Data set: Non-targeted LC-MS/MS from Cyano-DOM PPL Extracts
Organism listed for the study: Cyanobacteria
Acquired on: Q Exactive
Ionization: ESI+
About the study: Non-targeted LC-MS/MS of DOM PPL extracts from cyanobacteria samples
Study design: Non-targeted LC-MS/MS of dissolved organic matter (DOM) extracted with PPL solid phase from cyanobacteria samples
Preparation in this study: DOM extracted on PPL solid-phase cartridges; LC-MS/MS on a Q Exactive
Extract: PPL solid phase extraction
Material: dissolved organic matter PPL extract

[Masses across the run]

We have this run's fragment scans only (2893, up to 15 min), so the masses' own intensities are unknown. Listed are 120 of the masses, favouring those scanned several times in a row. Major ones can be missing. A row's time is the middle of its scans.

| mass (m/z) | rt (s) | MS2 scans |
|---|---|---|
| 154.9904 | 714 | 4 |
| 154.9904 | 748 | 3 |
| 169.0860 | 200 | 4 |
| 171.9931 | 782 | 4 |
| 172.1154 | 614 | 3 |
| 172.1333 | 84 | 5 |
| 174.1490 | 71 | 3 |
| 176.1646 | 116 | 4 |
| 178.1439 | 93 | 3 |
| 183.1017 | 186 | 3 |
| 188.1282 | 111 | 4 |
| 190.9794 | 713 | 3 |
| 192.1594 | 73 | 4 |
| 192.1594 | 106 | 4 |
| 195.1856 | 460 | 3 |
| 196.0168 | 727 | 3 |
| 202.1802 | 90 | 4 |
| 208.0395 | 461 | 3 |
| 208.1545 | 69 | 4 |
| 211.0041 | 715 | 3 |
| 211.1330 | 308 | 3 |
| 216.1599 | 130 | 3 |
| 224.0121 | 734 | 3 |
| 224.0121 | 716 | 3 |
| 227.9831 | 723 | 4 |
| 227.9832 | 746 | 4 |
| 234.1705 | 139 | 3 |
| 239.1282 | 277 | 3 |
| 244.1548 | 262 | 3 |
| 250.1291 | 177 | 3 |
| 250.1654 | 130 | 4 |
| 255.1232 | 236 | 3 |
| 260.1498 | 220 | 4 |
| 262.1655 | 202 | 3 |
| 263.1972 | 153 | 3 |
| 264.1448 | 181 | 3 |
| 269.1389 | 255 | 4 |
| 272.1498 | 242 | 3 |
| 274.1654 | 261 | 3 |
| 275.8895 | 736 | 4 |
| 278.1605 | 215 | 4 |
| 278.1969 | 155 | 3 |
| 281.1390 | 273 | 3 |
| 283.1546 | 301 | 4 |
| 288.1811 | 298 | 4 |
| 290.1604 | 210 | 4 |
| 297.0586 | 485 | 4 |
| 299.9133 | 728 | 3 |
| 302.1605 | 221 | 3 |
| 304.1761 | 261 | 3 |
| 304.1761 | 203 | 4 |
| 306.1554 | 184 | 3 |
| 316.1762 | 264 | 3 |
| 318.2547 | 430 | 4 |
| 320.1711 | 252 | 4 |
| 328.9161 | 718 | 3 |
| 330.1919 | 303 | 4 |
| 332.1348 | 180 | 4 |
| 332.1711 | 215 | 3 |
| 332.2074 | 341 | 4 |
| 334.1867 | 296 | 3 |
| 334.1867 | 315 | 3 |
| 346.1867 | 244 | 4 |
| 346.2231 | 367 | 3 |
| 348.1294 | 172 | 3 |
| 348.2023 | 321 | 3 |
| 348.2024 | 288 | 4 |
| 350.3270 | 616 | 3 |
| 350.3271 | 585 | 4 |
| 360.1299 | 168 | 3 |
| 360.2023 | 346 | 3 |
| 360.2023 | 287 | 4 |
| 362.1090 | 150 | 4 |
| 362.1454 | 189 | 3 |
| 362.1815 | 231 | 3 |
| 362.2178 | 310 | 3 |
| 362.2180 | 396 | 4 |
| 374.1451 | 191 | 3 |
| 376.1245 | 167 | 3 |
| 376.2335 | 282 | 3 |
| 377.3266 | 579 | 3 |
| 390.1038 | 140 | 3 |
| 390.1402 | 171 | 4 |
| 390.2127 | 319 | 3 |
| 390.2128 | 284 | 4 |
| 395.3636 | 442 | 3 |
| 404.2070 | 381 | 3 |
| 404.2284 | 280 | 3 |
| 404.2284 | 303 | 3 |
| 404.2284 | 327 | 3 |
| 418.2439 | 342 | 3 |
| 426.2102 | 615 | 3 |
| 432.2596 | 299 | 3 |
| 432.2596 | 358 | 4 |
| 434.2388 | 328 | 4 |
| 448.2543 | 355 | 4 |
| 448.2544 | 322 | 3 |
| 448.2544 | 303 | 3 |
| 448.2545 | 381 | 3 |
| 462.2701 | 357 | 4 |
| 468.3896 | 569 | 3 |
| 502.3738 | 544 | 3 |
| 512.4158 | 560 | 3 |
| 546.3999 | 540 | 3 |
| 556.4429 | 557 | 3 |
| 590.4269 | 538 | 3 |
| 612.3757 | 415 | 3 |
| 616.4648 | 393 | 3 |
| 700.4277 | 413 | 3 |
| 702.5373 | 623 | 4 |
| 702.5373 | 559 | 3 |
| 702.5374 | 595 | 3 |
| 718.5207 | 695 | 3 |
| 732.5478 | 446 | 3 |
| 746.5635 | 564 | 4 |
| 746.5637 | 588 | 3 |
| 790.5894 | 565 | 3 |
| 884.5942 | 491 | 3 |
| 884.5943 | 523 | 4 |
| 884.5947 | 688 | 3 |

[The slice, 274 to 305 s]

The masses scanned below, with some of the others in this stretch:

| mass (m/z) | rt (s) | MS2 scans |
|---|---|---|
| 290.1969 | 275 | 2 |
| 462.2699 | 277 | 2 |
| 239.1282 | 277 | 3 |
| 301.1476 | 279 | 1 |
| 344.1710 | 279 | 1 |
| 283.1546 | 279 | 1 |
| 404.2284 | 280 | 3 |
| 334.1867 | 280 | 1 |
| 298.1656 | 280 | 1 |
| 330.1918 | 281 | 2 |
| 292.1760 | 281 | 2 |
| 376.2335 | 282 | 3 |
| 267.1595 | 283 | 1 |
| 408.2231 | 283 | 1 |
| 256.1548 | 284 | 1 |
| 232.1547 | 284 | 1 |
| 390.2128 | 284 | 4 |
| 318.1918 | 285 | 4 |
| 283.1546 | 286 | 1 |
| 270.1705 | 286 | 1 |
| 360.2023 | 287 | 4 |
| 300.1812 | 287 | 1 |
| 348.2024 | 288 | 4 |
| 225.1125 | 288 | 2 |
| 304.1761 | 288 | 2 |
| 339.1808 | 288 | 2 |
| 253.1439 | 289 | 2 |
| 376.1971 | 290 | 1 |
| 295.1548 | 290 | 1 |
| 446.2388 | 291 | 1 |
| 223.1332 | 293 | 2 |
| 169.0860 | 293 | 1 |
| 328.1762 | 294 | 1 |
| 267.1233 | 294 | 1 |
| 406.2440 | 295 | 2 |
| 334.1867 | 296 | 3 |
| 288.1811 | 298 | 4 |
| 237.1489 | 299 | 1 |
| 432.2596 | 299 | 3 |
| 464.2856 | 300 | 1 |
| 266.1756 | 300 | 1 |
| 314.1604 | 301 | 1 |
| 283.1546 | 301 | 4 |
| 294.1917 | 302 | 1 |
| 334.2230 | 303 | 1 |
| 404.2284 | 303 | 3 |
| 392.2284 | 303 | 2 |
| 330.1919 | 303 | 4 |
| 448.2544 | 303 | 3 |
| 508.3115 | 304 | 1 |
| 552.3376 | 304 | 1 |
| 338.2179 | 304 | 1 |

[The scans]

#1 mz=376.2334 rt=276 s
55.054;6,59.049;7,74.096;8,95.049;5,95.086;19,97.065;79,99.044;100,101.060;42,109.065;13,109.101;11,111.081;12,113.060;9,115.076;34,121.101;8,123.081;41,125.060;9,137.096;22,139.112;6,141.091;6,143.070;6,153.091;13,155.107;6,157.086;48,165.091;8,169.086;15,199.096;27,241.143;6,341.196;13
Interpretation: Likely formula C18H30O7 ([M+NH4]+, ion C18H34NO7+).
Peak formulas, by exact mass: 55.054: C4H7+; 59.049: C3H7O+; 95.049: C6H7O+; 95.086: C7H11+; 97.065: C6H9O+; 99.044: C5H7O2+; 101.060: C5H9O2+; 109.065: C7H9O+; 109.101: C8H13+; 111.081: C7H11O+; 113.060: C6H9O2+; 115.076: C6H11O2+; 121.101: C9H13+; 123.081: C8H11O+; 125.060: C7H9O2+; 137.096: C9H13O+; 139.112: C9H15O+; 141.091: C8H13O2+; 143.070: C7H11O3+; 153.091: C9H13O2+; 155.107: C9H15O2+; 157.086: C8H13O3+; 165.091: C10H13O2+; 169.086: C9H13O3+; 199.096: C10H15O4+; 241.143: C13H21O4+; 341.196: C18H29O6+ (H2O + NH3 lost)

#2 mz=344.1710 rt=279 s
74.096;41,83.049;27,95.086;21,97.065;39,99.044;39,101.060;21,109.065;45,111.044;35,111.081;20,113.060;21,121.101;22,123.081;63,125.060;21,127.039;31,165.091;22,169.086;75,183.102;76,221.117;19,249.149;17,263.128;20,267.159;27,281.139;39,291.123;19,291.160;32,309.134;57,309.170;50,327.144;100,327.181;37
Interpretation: Ion formula C16H26NO7+; adduct and structure open.
Peak formulas, by exact mass: 83.049: C5H7O+; 95.086: C7H11+; 97.065: C6H9O+; 99.044: C5H7O2+; 101.060: C5H9O2+; 109.065: C7H9O+; 111.044: C6H7O2+; 111.081: C7H11O+; 113.060: C6H9O2+; 121.101: C9H13+; 123.081: C8H11O+; 125.060: C7H9O2+; 127.039: C6H7O3+; 165.091: C10H13O2+; 169.086: C9H13O3+; 183.102: C10H15O3+; 221.117: C13H17O3+; 249.149: C15H21O3+ (CH5NO4 lost); 263.128: C15H19O4+; 267.159: C15H23O4+ (CH3NO3 lost); 281.139: C15H21O5+ (CH5NO2 lost); 291.123: C16H19O5+ (2 H2O + NH3 lost); 309.134: C16H21O6+ (H2O + NH3 lost); 327.144: C16H23O7+ (NH3 lost)

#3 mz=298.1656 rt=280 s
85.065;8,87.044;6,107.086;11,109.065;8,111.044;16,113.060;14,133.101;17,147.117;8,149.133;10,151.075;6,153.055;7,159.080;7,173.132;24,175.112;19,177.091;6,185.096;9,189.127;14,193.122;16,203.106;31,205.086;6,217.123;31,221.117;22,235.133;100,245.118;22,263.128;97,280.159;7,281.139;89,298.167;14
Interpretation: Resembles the [M+NH4]+ spectrum of Ambrosic acid (C=C(C(=O)O)C1CC2(C)C(=O)CCC23OC1CC3C, m/z 282.1700); the precursor differs by +O. That gives C15H20O5 ([M+NH4]+). The formula is firmer than the structure.
Peak formulas, by exact mass: 85.065: C5H9O+; 107.086: C8H11+; 109.065: C7H9O+; 133.101: C10H13+; 147.117: C11H15+; 159.080: C11H11O+; 173.132: C13H17+; 175.112: C12H15O+; 177.091: C11H13O2+; 185.096: C13H13O+; 189.127: C13H17O+; 193.122: C12H17O2+; 203.106: C13H15O2+; 217.123: C14H17O2+; 235.133: C14H19O3+ (CH5NO2 lost); 245.118: C15H17O3+ (2 H2O + NH3 lost); 263.128: C15H19O4+ (H2O + NH3 lost); 281.139: C15H21O5+ (NH3 lost); 298.167: precursor

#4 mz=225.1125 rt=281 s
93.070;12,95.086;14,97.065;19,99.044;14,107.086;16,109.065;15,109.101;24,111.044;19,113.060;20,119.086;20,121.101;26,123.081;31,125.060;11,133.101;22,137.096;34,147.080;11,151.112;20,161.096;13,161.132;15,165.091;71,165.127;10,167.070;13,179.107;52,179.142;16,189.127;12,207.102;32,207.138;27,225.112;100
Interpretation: Ion formula C12H17O4+; adduct and structure open.
Peak formulas, by exact mass: 93.070: C7H9+; 95.086: C7H11+; 97.065: C6H9O+; 99.044: C5H7O2+; 107.086: C8H11+; 109.065: C7H9O+; 109.101: C8H13+; 111.044: C6H7O2+; 113.060: C6H9O2+; 119.086: C9H11+; 121.101: C9H13+; 123.081: C8H11O+; 125.060: C7H9O2+; 133.101: C10H13+ (C2H4O4 lost); 137.096: C9H13O+ (C3H4O3 lost); 147.080: C10H11O+ (C2H6O3 lost); 151.112: C10H15O+ (C2H2O3 lost); 161.096: C11H13O+ (CH2O2 + H2O lost); 165.091: C10H13O2+ (C2H4O2 lost); 167.070: C9H11O3+ (C3H6O lost); 179.107: C11H15O2+ (CH2O2 lost); 207.102: C12H15O3+ (H2O lost); 225.112: precursor

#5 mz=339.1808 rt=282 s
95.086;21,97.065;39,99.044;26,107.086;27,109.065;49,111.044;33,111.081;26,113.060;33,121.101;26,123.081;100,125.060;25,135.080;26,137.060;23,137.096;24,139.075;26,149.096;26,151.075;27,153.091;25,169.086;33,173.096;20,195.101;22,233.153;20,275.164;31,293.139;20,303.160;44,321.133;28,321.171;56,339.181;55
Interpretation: Ion formula C18H27O6+; adduct and structure open.
Peak formulas, by exact mass: 95.086: C7H11+; 97.065: C6H9O+; 99.044: C5H7O2+; 107.086: C8H11+; 109.065: C7H9O+; 111.044: C6H7O2+; 111.081: C7H11O+; 113.060: C6H9O2+; 121.101: C9H13+; 123.081: C8H11O+; 125.060: C7H9O2+; 135.080: C9H11O+; 137.060: C8H9O2+; 137.096: C9H13O+; 139.075: C8H11O2+; 149.096: C10H13O+; 151.075: C9H11O2+; 153.091: C9H13O2+; 169.086: C9H13O3+; 173.096: C12H13O+; 195.101: C11H15O3+; 233.153: C15H21O2+; 275.164: C17H23O3+ (CH2O2 + H2O lost); 293.139: C16H21O5+ (C2H6O lost); 303.160: C18H23O4+ (2 H2O lost); 321.171: C18H25O5+ (H2O lost); 339.181: precursor

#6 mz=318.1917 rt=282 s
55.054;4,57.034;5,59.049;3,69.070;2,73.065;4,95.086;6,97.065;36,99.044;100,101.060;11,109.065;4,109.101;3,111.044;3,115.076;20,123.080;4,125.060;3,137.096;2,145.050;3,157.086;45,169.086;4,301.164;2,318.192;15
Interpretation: Ion formula C15H28NO6+; adduct and structure open.
Peak formulas, by exact mass: 55.054: C4H7+; 57.034: C3H5O+; 73.065: C4H9O+; 95.086: C7H11+; 97.065: C6H9O+; 99.044: C5H7O2+; 101.060: C5H9O2+; 109.065: C7H9O+; 115.076: C6H11O2+; 157.086: C8H13O3+; 169.086: C9H13O3+; 318.192: precursor

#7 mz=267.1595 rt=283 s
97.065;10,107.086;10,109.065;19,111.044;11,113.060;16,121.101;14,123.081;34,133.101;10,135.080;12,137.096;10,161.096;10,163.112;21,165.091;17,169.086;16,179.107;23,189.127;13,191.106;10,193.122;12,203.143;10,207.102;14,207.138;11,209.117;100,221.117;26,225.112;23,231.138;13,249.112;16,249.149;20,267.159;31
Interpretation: Ion formula C15H23O4+; adduct and structure open.
Peak formulas, by exact mass: 97.065: C6H9O+; 107.086: C8H11+; 109.065: C7H9O+; 111.044: C6H7O2+; 113.060: C6H9O2+; 121.101: C9H13+; 123.081: C8H11O+; 133.101: C10H13+; 135.080: C9H11O+; 137.096: C9H13O+; 161.096: C11H13O+; 163.112: C11H15O+; 165.091: C10H13O2+; 169.086: C9H13O3+ (C6H10O lost); 179.107: C11H15O2+ (C4H8O2 lost); 189.127: C13H17O+ (C2H6O3 lost); 191.106: C12H15O2+ (C3H8O2 lost); 193.122: C12H17O2+ (C3H6O2 lost); 203.143: C14H19O+ (CH2O2 + H2O lost); 207.102: C12H15O3+ (C3H8O lost); 207.138: C13H19O2+ (C2H4O2 lost); 209.117: C12H17O3+ (C3H6O lost); 221.117: C13H17O3+ (C2H6O lost); 225.112: C12H17O4+ (C3H6 lost); 231.138: C15H19O2+ (2 H2O lost); 249.149: C15H21O3+ (H2O lost); 267.159: precursor

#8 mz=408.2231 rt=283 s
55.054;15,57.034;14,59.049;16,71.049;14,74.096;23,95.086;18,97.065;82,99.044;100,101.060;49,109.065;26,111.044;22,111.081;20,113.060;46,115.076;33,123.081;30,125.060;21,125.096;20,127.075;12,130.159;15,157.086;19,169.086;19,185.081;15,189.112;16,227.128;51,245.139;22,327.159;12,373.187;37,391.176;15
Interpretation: Ion formula C18H34NO9+; adduct and structure open.
Peak formulas, by exact mass: 55.054: C4H7+; 57.034: C3H5O+; 59.049: C3H7O+; 71.049: C4H7O+; 95.086: C7H11+; 97.065: C6H9O+; 99.044: C5H7O2+; 101.060: C5H9O2+; 109.065: C7H9O+; 111.044: C6H7O2+; 111.081: C7H11O+; 113.060: C6H9O2+; 115.076: C6H11O2+; 123.081: C8H11O+; 125.060: C7H9O2+; 125.096: C8H13O+; 127.075: C7H11O2+; 157.086: C8H13O3+; 169.086: C9H13O3+; 185.081: C9H13O4+; 189.112: C9H17O4+; 227.128: C12H19O4+; 245.139: C12H21O5+; 373.187: C18H29O8+ (H2O + NH3 lost)

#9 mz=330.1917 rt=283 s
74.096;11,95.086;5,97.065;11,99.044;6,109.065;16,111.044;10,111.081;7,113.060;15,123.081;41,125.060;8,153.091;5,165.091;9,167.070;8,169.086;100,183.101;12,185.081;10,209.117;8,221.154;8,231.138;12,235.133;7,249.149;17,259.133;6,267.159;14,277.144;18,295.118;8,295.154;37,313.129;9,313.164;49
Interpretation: Ion formula C16H28NO6+; adduct and structure open.
Peak formulas, by exact mass: 95.086: C7H11+; 97.065: C6H9O+; 99.044: C5H7O2+; 109.065: C7H9O+; 111.044: C6H7O2+; 111.081: C7H11O+; 113.060: C6H9O2+; 123.081: C8H11O+; 125.060: C7H9O2+; 153.091: C9H13O2+; 165.091: C10H13O2+; 167.070: C9H11O3+; 169.086: C9H13O3+; 183.101: C10H15O3+; 185.081: C9H13O4+; 209.117: C12H17O3+; 221.154: C14H21O2+; 231.138: C15H19O2+; 235.133: C14H19O3+; 249.149: C15H21O3+; 259.133: C16H19O3+; 267.159: C15H23O4+ (CH5NO2 lost); 277.144: C16H21O4+ (2 H2O + NH3 lost); 295.154: C16H23O5+ (H2O + NH3 lost); 313.164: C16H25O6+ (NH3 lost)

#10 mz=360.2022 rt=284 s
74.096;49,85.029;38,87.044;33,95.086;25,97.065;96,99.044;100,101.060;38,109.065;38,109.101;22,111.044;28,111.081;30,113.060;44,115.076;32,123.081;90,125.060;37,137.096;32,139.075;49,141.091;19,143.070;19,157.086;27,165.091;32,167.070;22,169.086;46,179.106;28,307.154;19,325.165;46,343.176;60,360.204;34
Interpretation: Ion formula C17H30NO7+; adduct and structure open.
Peak formulas, by exact mass: 85.029: C4H5O2+; 87.044: C4H7O2+; 95.086: C7H11+; 97.065: C6H9O+; 99.044: C5H7O2+; 101.060: C5H9O2+; 109.065: C7H9O+; 109.101: C8H13+; 111.044: C6H7O2+; 111.081: C7H11O+; 113.060: C6H9O2+; 115.076: C6H11O2+; 123.081: C8H11O+; 125.060: C7H9O2+; 137.096: C9H13O+; 139.075: C8H11O2+; 141.091: C8H13O2+; 143.070: C7H11O3+; 157.086: C8H13O3+; 165.091: C10H13O2+; 167.070: C9H11O3+; 169.086: C9H13O3+; 179.106: C11H15O2+; 307.154: C17H23O5+ (2 H2O + NH3 lost); 325.165: C17H25O6+ (H2O + NH3 lost); 343.176: C17H27O7+ (NH3 lost); 360.204: precursor

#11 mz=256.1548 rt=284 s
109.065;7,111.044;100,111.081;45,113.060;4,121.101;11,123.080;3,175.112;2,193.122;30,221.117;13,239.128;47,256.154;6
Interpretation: Ion formula C13H22NO4+; adduct and structure open.
Peak formulas, by exact mass: 109.065: C7H9O+; 111.044: C6H7O2+; 111.081: C7H11O+; 121.101: C9H13+; 193.122: C12H17O2+ (CH5NO2 lost); 221.117: C13H17O3+ (H2O + NH3 lost); 239.128: C13H19O4+ (NH3 lost); 256.154: precursor

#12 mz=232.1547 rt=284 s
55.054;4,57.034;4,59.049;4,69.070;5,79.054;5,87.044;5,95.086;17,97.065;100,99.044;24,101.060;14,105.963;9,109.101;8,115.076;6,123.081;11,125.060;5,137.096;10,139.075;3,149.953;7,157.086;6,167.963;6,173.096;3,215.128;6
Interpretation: Likely formula C11H18O4 ([M+NH4]+, ion C11H22NO4+).
Peak formulas, by exact mass: 55.054: C4H7+; 59.049: C3H7O+; 69.070: C5H9+; 79.054: C6H7+; 87.044: C4H7O2+; 95.086: C7H11+; 97.065: C6H9O+; 99.044: C5H7O2+; 101.060: C5H9O2+; 109.101: C8H13+; 115.076: C6H11O2+; 123.081: C8H11O+; 125.060: C7H9O2+; 137.096: C9H13O+; 157.086: C8H13O3+ (C3H9NO lost); 215.128: C11H19O4+ (NH3 lost)

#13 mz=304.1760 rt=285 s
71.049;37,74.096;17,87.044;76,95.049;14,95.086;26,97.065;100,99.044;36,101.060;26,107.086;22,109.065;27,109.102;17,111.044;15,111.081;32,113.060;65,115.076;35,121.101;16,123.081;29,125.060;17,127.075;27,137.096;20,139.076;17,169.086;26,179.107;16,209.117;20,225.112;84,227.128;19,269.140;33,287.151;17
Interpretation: Ion formula C14H26NO6+; adduct and structure open.
Peak formulas, by exact mass: 71.049: C4H7O+; 87.044: C4H7O2+; 95.049: C6H7O+; 95.086: C7H11+; 97.065: C6H9O+; 99.044: C5H7O2+; 101.060: C5H9O2+; 107.086: C8H11+; 109.065: C7H9O+; 109.102: C8H13+; 111.044: C6H7O2+; 111.081: C7H11O+; 113.060: C6H9O2+; 115.076: C6H11O2+; 121.101: C9H13+; 123.081: C8H11O+; 125.060: C7H9O2+; 127.075: C7H11O2+; 137.096: C9H13O+; 139.076: C8H11O2+; 169.086: C9H13O3+; 179.107: C11H15O2+; 209.117: C12H17O3+; 225.112: C12H17O4+; 227.128: C12H19O4+ (C2H7NO2 lost); 269.140: C14H21O5+ (H2O + NH3 lost)

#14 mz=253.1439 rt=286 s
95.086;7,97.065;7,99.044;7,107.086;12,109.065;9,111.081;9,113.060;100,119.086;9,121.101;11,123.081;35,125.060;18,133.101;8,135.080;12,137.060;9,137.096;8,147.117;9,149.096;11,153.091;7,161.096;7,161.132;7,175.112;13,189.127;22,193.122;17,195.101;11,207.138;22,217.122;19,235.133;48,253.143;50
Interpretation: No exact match. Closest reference: artemisinin, CC1CCC2C(C)C(=O)OC3OC4(C)CCC1C32OO4 ([M+H-H2O]+ 265.1434), shifted by -12.0000 (-C). Ion formula C14H21O4+. The formula is firmer than the structure.
Peak formulas, by exact mass: 95.086: C7H11+; 97.065: C6H9O+; 99.044: C5H7O2+; 107.086: C8H11+; 109.065: C7H9O+; 111.081: C7H11O+; 113.060: C6H9O2+; 119.086: C9H11+; 121.101: C9H13+; 123.081: C8H11O+; 125.060: C7H9O2+; 133.101: C10H13+; 135.080: C9H11O+; 137.096: C9H13O+; 147.117: C11H15+; 149.096: C10H13O+; 153.091: C9H13O2+; 161.096: C11H13O+ (C3H8O3 lost); 161.132: C12H17+ (C2H4O4 lost); 175.112: C12H15O+ (C2H6O3 lost); 189.127: C13H17O+ (CH2O2 + H2O lost); 193.122: C12H17O2+ (C2H4O2 lost); 195.101: C11H15O3+ (C3H6O lost); 207.138: C13H19O2+ (CH2O2 lost); 217.122: C14H17O2+ (2 H2O lost); 235.133: C14H19O3+ (H2O lost); 253.143: precursor

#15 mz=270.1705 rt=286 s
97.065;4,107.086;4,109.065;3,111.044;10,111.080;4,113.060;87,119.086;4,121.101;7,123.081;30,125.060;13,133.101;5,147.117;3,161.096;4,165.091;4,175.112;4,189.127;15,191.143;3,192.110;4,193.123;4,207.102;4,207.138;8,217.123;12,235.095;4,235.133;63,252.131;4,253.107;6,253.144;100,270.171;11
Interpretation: Likely formula C14H20O4 ([M+NH4]+, ion C14H24NO4+).
Peak formulas, by exact mass: 97.065: C6H9O+; 111.044: C6H7O2+; 111.080: C7H11O+; 113.060: C6H9O2+; 121.101: C9H13+; 123.081: C8H11O+; 125.060: C7H9O2+; 133.101: C10H13+; 165.091: C10H13O2+; 189.127: C13H17O+; 193.123: C12H17O2+ (C2H7NO2 lost); 207.102: C12H15O3+; 207.138: C13H19O2+ (CH5NO2 lost); 217.123: C14H17O2+ (2 H2O + NH3 lost); 235.133: C14H19O3+ (H2O + NH3 lost); 253.144: C14H21O4+ (NH3 lost); 270.171: precursor

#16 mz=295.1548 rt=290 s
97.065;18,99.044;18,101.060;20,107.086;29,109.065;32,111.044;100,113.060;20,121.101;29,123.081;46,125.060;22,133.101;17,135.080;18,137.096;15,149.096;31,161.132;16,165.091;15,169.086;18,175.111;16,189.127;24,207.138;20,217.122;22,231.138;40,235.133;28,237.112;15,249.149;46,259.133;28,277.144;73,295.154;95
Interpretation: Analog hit: artemisinin | CC1CCC2C(C)C(=O)OC3OC4(C)CCC1C32OO4 | [M+H-H2O]+ | delta +30.0106 | +CH2O. That gives C16H23O5+. The scaffold is a hypothesis.
Peak formulas, by exact mass: 97.065: C6H9O+; 99.044: C5H7O2+; 101.060: C5H9O2+; 107.086: C8H11+; 109.065: C7H9O+; 121.101: C9H13+; 123.081: C8H11O+; 125.060: C7H9O2+; 133.101: C10H13+; 135.080: C9H11O+; 137.096: C9H13O+; 149.096: C10H13O+; 165.091: C10H13O2+; 175.111: C12H15O+; 189.127: C13H17O+; 207.138: C13H19O2+ (C3H4O3 lost); 217.122: C14H17O2+ (C2H6O3 lost); 231.138: C15H19O2+ (CH2O2 + H2O lost); 235.133: C14H19O3+ (C2H4O2 lost); 237.112: C13H17O4+ (C3H6O lost); 249.149: C15H21O3+ (CH2O2 lost); 259.133: C16H19O3+ (2 H2O lost); 277.144: C16H21O4+ (H2O lost); 295.154: precursor

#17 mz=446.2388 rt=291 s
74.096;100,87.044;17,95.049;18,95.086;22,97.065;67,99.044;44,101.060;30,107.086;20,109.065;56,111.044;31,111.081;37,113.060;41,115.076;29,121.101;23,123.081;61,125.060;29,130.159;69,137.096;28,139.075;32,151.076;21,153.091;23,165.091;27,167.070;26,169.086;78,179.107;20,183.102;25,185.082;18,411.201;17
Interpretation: Ion formula C21H36NO9+; adduct and structure open.
Peak formulas, by exact mass: 87.044: C4H7O2+; 95.049: C6H7O+; 95.086: C7H11+; 97.065: C6H9O+; 99.044: C5H7O2+; 101.060: C5H9O2+; 107.086: C8H11+; 109.065: C7H9O+; 111.044: C6H7O2+; 111.081: C7H11O+; 113.060: C6H9O2+; 115.076: C6H11O2+; 121.101: C9H13+; 123.081: C8H11O+; 125.060: C7H9O2+; 137.096: C9H13O+; 139.075: C8H11O2+; 151.076: C9H11O2+; 153.091: C9H13O2+; 165.091: C10H13O2+; 167.070: C9H11O3+; 169.086: C9H13O3+; 179.107: C11H15O2+; 183.102: C10H15O3+; 185.082: C9H13O4+; 411.201: C21H31O8+ (H2O + NH3 lost)

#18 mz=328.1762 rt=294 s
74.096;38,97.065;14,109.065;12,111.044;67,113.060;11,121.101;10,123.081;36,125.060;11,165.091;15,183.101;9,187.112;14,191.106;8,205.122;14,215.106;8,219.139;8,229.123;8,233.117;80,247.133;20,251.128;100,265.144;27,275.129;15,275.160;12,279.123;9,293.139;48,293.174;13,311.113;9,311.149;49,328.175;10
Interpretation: Ion formula C16H26NO6+; adduct and structure open.
Peak formulas, by exact mass: 97.065: C6H9O+; 109.065: C7H9O+; 111.044: C6H7O2+; 113.060: C6H9O2+; 121.101: C9H13+; 123.081: C8H11O+; 125.060: C7H9O2+; 165.091: C10H13O2+; 183.101: C10H15O3+; 187.112: C13H15O+; 191.106: C12H15O2+; 205.122: C13H17O2+; 215.106: C14H15O2+; 219.139: C14H19O2+; 229.123: C15H17O2+; 233.117: C14H17O3+; 247.133: C15H19O3+; 251.128: C14H19O4+ (C2H7NO2 lost); 265.144: C15H21O4+ (CH5NO2 lost); 275.129: C16H19O4+ (2 H2O + NH3 lost); 279.123: C15H19O5+; 293.139: C16H21O5+ (H2O + NH3 lost); 311.149: C16H23O6+ (NH3 lost); 328.175: precursor

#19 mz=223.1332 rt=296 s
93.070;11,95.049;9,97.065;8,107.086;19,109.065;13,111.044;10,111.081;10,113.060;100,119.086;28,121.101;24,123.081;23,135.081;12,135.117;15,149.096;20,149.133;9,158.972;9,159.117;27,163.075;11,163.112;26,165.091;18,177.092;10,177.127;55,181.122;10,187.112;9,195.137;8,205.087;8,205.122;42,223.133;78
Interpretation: Ion formula C13H19O3+; adduct and structure open.
Peak formulas, by exact mass: 93.070: C7H9+; 95.049: C6H7O+; 97.065: C6H9O+; 107.086: C8H11+; 109.065: C7H9O+; 111.044: C6H7O2+; 111.081: C7H11O+; 113.060: C6H9O2+; 119.086: C9H11+; 121.101: C9H13+; 123.081: C8H11O+; 135.081: C9H11O+ (C4H8O2 lost); 135.117: C10H15+ (C3H4O3 lost); 149.096: C10H13O+ (C3H6O2 lost); 149.133: C11H17+ (C2H2O3 lost); 159.117: C12H15+ (CH2O2 + H2O lost); 163.075: C10H11O2+ (C3H8O lost); 163.112: C11H15O+ (C2H4O2 lost); 165.091: C10H13O2+ (C3H6O lost); 177.092: C11H13O2+ (C2H6O lost); 177.127: C12H17O+ (CH2O2 lost); 181.122: C11H17O2+ (C2H2O lost); 187.112: C13H15O+ (2 H2O lost); 195.137: C12H19O2+ (CO lost); 205.122: C13H17O2+ (H2O lost); 223.133: precursor

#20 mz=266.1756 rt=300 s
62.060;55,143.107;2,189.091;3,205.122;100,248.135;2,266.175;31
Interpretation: Ion formula C15H24NO3+; adduct and structure open.
Peak formulas, by exact mass: 62.060: C2H8NO+; 205.122: C13H17O2+ (C2H7NO lost); 266.175: precursor

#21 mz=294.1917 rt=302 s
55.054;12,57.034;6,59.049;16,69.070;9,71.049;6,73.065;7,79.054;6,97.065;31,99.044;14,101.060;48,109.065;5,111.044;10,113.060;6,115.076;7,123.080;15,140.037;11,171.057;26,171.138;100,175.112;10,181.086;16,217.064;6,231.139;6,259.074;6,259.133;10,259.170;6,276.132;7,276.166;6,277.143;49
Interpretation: Ion formula C13H28NO6+; adduct and structure open. Another ion of the same compound would help confirm this.
Peak formulas, by exact mass: 55.054: C4H7+; 57.034: C3H5O+; 59.049: C3H7O+; 69.070: C5H9+; 71.049: C4H7O+; 73.065: C4H9O+; 79.054: C6H7+; 97.065: C6H9O+; 99.044: C5H7O2+; 101.060: C5H9O2+; 109.065: C7H9O+; 111.044: C6H7O2+; 113.060: C6H9O2+; 115.076: C6H11O2+; 123.080: C8H11O+; 171.138: C10H19O2+; 175.112: C12H15O+; 181.086: C10H13O3+

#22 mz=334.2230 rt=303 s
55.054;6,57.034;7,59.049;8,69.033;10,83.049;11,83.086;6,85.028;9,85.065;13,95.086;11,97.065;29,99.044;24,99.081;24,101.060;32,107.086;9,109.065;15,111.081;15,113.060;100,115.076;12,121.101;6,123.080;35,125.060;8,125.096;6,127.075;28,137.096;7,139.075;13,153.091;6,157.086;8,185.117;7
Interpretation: Likely formula C16H28O6 ([M+NH4]+, ion C16H32NO6+).
Peak formulas, by exact mass: 55.054: C4H7+; 57.034: C3H5O+; 59.049: C3H7O+; 69.033: C4H5O+; 83.049: C5H7O+; 83.086: C6H11+; 85.028: C4H5O2+; 85.065: C5H9O+; 95.086: C7H11+; 97.065: C6H9O+; 99.044: C5H7O2+; 99.081: C6H11O+; 101.060: C5H9O2+; 107.086: C8H11+; 109.065: C7H9O+; 111.081: C7H11O+; 113.060: C6H9O2+; 115.076: C6H11O2+; 121.101: C9H13+; 123.080: C8H11O+; 125.060: C7H9O2+; 125.096: C8H13O+; 127.075: C7H11O2+; 137.096: C9H13O+; 139.075: C8H11O2+; 153.091: C9H13O2+; 157.086: C8H13O3+; 185.117: C10H17O3+

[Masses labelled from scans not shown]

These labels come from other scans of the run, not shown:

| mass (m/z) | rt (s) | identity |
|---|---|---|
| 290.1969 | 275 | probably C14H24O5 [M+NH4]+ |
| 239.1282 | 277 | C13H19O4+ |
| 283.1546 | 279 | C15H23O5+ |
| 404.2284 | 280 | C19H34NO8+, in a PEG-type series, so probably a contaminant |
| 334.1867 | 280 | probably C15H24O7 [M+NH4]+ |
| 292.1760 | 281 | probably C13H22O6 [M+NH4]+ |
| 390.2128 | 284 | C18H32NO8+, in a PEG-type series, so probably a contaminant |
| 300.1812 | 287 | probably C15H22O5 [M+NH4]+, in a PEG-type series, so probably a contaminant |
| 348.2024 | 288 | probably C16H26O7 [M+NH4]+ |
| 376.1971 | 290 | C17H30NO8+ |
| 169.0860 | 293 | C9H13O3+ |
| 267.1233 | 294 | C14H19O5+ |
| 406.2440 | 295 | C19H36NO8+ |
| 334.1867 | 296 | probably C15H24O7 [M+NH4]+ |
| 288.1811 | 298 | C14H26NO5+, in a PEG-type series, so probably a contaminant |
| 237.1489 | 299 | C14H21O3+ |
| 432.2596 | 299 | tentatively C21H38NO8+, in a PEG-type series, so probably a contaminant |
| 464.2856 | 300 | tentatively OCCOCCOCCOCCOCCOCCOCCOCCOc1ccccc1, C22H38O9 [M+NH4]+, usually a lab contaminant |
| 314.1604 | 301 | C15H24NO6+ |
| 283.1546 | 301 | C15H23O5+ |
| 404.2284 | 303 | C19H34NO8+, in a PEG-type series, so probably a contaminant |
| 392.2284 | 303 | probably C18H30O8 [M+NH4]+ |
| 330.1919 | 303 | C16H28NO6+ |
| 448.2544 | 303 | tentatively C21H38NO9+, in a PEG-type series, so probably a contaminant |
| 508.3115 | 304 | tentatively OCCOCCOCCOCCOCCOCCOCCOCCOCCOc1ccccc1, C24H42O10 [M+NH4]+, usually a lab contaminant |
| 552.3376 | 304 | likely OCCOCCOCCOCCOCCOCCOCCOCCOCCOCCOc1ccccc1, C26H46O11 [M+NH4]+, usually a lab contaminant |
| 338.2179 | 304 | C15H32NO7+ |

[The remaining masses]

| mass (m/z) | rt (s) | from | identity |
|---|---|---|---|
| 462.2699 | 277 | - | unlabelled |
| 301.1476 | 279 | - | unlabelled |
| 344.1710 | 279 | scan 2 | C16H26NO7+ |
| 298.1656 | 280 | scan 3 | probably C15H20O5 [M+NH4]+ |
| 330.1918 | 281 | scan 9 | C16H28NO6+ |
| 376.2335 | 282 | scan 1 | probably C18H30O7 [M+NH4]+, in a PEG-type series, so probably a contaminant |
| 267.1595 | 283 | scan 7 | C15H23O4+ |
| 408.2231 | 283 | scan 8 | C18H34NO9+ |
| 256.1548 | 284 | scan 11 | C13H22NO4+, in a PEG-type series, so probably a contaminant |
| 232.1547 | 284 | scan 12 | probably C11H18O4 [M+NH4]+ |
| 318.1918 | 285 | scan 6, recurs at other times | C15H28NO6+ (perhaps background, or a peak's tail) |
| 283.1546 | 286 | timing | probably [M+H]+ of the molecule that gives 300.1812 (C15H22O5), in a PEG-type series, so probably a contaminant |
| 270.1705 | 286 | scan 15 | probably C14H20O4 [M+NH4]+ |
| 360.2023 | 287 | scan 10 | C17H30NO7+, in a PEG-type series, so probably a contaminant |
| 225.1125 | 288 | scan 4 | C12H17O4+ |
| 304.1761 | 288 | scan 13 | C14H26NO6+ |
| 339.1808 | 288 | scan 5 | C18H27O6+ |
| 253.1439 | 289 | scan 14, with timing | probably [M+H]+ of the molecule that gives 270.1705 (C14H20O4) |
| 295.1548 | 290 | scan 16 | C16H23O5+ |
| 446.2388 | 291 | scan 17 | C21H36NO9+ |
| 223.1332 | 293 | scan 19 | C13H19O3+ |
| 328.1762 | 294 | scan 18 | C16H26NO6+ |
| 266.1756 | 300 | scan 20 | C15H24NO3+ |
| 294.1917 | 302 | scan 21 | probably C13H28NO6+ |
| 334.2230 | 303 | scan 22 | probably C16H28O6 [M+NH4]+ |

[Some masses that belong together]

- At 286 s, 2 masses probably come from one molecule, C14H20O4: 270.1705 [M+NH4]+ and 253.1439 [M+H]+.
- At 287 s, 2 masses probably come from one molecule, C15H22O5, in a PEG-type series, so probably a contaminant: 300.1812 [M+NH4]+ and 283.1546 [M+H]+.